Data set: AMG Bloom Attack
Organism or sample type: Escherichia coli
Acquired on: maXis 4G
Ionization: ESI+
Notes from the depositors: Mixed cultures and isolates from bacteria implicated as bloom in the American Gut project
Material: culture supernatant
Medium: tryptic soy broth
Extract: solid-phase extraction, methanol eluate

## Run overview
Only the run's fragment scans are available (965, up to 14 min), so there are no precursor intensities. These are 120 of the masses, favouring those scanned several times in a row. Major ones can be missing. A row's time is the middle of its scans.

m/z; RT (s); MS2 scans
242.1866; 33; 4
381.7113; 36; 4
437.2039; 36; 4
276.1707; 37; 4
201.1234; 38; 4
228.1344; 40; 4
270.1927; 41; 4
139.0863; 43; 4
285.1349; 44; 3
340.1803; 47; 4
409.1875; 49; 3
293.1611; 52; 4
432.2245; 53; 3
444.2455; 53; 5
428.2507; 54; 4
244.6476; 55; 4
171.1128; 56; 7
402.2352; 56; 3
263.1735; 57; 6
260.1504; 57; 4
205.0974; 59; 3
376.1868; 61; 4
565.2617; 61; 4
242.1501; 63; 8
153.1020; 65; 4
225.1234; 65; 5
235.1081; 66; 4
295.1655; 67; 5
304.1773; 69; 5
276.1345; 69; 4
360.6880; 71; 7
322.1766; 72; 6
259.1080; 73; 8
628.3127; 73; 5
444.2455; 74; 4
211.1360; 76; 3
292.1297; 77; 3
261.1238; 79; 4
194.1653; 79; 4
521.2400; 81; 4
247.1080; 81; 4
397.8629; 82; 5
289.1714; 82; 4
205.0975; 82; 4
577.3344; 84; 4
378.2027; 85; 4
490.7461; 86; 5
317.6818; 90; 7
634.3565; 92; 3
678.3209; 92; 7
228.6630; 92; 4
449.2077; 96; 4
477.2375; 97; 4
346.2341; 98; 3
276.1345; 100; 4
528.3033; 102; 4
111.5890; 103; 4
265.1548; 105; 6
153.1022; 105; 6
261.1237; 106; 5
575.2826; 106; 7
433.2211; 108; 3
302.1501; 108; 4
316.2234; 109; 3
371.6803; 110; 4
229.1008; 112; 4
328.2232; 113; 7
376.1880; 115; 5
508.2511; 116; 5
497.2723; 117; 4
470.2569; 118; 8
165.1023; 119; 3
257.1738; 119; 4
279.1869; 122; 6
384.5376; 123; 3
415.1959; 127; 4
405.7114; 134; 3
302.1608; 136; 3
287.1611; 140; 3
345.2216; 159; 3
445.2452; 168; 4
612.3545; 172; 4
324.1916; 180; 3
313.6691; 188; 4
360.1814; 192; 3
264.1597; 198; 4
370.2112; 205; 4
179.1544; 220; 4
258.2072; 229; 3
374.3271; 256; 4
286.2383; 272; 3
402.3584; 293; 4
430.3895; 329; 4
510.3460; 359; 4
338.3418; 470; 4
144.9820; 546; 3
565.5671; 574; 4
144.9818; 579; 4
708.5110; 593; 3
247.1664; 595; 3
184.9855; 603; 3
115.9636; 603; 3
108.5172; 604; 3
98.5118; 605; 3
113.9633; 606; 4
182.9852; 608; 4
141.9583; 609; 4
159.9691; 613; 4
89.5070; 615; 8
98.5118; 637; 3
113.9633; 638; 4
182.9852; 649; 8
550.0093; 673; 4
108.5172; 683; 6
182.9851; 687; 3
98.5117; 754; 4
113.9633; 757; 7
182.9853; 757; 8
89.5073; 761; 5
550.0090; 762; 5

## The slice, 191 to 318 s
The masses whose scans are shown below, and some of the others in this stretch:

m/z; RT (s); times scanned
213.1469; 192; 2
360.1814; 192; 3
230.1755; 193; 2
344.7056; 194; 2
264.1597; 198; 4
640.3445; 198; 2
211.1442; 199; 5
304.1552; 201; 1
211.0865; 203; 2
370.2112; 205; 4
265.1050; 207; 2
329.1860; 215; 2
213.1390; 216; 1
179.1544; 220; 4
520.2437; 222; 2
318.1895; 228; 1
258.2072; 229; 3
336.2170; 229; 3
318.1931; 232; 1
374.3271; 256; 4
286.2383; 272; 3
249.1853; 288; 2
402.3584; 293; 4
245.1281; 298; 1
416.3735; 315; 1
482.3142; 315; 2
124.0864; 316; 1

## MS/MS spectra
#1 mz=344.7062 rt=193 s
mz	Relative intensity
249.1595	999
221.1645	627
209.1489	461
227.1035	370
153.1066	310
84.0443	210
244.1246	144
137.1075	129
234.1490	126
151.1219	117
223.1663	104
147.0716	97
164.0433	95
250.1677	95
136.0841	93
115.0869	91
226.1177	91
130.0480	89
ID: Small ions: 137.1075 C8H13N2+, 115.0869 C5H11N2O+.

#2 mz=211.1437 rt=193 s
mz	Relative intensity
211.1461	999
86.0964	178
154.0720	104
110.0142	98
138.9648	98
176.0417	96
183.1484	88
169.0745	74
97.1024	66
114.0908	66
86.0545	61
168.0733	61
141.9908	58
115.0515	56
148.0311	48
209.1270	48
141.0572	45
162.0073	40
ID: Composition C11H19N2O2+; not identified further. A better scan would help confirm this.

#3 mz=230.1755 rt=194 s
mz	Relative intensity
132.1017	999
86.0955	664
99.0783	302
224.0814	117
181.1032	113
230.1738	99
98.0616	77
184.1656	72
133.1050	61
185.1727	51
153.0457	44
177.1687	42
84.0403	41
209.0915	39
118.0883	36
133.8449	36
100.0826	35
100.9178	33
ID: Likely formula C12H23NO3 ([M+H]+, ion C12H24NO3+). A better scan would help confirm this. (p = 0.92).
Peak assignments: 86.0955 C5H12N+; 132.1017 C6H14NO2+; 230.1738 C12H24NO3+ (precursor)

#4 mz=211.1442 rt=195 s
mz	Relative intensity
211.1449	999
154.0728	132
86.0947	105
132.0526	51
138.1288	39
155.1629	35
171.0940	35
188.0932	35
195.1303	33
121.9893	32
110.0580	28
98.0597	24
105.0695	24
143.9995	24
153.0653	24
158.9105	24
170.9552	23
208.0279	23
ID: Likely formula C11H18N2O2 ([M+H]+, ion C11H19N2O2+).

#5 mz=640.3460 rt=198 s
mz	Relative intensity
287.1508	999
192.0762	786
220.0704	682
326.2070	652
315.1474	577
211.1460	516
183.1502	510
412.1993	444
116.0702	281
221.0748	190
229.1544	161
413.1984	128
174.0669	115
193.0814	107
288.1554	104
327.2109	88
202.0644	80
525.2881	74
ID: Likely formula C32H45N7O7 ([M+H]+, ion C32H46N7O7+). (p = 0.79).
Peak assignments: 116.0702 C5H10NO2+; 183.1502 C10H19N2O+; 192.0762 C9H10N3O2+; 211.1460 C16H19+; 220.0704 C10H10N3O3+; 229.1544 C11H21N2O3+; 412.1993 C21H26N5O4+

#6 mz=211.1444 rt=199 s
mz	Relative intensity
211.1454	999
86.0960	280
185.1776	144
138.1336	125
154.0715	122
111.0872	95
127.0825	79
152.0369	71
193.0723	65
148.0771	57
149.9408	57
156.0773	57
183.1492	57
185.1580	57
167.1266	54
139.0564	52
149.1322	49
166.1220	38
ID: Ion formula probably C11H19N2O2+.

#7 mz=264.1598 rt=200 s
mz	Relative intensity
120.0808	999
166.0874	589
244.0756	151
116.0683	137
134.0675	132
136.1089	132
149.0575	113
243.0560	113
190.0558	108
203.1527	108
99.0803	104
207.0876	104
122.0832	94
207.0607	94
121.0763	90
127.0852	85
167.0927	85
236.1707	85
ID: Tentatively Phe-C6:0, CCCCCC(=O)NC(Cc1ccccc1)C(=O)O or a related isomer (C15H21NO3, [M+H]+). (p = 0.66).
Peak assignments: 99.0803 C6H11O+; 120.0808 C8H10N+; 166.0874 C9H12NO2+
Possible structures for C15H21NO3 [M+H]+ (probability): Phe-C6:0, CCCCCC(=O)NC(Cc1ccccc1)C(=O)O 0.43; 2-(4-methylpentanoylamino)-3-phenylpropanoic acid, CC(C)CCC(=O)NC(Cc1ccccc1)C(=O)O 0.13; other 0.44

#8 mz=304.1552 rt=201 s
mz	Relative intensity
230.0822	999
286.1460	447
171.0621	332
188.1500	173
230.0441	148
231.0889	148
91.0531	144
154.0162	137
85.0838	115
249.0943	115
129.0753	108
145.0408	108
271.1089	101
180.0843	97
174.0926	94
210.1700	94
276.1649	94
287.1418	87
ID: Ion formula probably C17H22NO4+. (p = 0.86).
Peak assignments: 91.0531 C7H7+; 174.0926 C11H12NO+; 230.0822 C13H12NO3+; 286.1460 C17H20NO3+
Possible structures for C17H21NO4 [M+H]+ (probability): Hydromorphinol, CN1CCC23c4c5ccc(O)c4OC2C(O)CCC3(O)C1C5 0.25; CC(O)c1cccc2cc(C3CN(C(C)(C)C)C(=O)O3)oc12 0.03; other 0.72

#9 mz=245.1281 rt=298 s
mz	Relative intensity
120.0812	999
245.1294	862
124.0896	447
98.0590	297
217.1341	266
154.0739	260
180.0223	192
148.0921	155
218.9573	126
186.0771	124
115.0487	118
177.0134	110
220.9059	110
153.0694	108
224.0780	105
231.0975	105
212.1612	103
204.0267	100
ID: Ion formula probably C14H17N2O2+. (p = 0.86).
Peak assignments: 98.0590 C5H8NO+; 115.0487 C4H7N2O2+; 120.0812 C8H10N+; 153.0694 C12H9+; 217.1341 C13H17N2O+; 245.1294 C14H17N2O2+ (precursor)
Possible structures for C14H16N2O2 [M+H]+ (probability): cyclo(L-Phe-D-Pro), O=C1NC(Cc2ccccc2)C(=O)N2CCCC12 0.26; other 0.74

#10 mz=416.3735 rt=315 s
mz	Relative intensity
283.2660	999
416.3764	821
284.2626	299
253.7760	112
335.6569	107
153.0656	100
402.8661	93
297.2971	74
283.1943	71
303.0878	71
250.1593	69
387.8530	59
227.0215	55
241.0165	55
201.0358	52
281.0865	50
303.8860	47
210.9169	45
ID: Ion formula probably C24H50NO4+. A better scan would help confirm this.

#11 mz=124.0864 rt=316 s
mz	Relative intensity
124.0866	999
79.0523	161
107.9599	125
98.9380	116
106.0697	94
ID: Composition C6H10N3+; not identified further. A better scan would help confirm this.

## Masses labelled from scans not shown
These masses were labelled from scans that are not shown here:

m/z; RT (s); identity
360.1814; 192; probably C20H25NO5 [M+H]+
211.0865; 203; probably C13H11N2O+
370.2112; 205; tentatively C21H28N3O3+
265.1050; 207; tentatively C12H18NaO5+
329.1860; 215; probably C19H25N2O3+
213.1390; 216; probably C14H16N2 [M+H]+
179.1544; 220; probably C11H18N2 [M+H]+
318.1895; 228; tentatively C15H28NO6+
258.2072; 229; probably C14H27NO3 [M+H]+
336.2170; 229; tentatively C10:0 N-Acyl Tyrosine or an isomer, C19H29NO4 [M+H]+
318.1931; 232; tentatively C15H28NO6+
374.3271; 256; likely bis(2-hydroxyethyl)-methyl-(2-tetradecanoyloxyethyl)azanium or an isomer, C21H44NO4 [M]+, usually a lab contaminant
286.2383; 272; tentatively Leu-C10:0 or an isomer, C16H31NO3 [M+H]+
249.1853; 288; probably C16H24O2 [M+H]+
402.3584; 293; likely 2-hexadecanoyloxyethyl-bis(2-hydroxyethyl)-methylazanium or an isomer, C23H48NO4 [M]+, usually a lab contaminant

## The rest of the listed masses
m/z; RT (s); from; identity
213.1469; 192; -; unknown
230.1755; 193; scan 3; probably C12H23NO3 [M+H]+
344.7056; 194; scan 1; unknown
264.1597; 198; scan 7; tentatively Phe-C6:0 or an isomer, C15H21NO3 [M+H]+
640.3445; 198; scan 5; probably C32H45N7O7 [M+H]+
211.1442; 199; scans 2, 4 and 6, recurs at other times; probably C11H18N2O2 [M+H]+ (perhaps background, or a peak's tail)
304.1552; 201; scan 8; tentatively C17H22NO4+
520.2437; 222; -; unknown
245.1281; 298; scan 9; tentatively C14H17N2O2+
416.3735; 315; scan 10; tentatively C24H50NO4+
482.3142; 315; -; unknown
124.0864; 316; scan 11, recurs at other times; probably C6H10N3+ (perhaps background, or a peak's tail)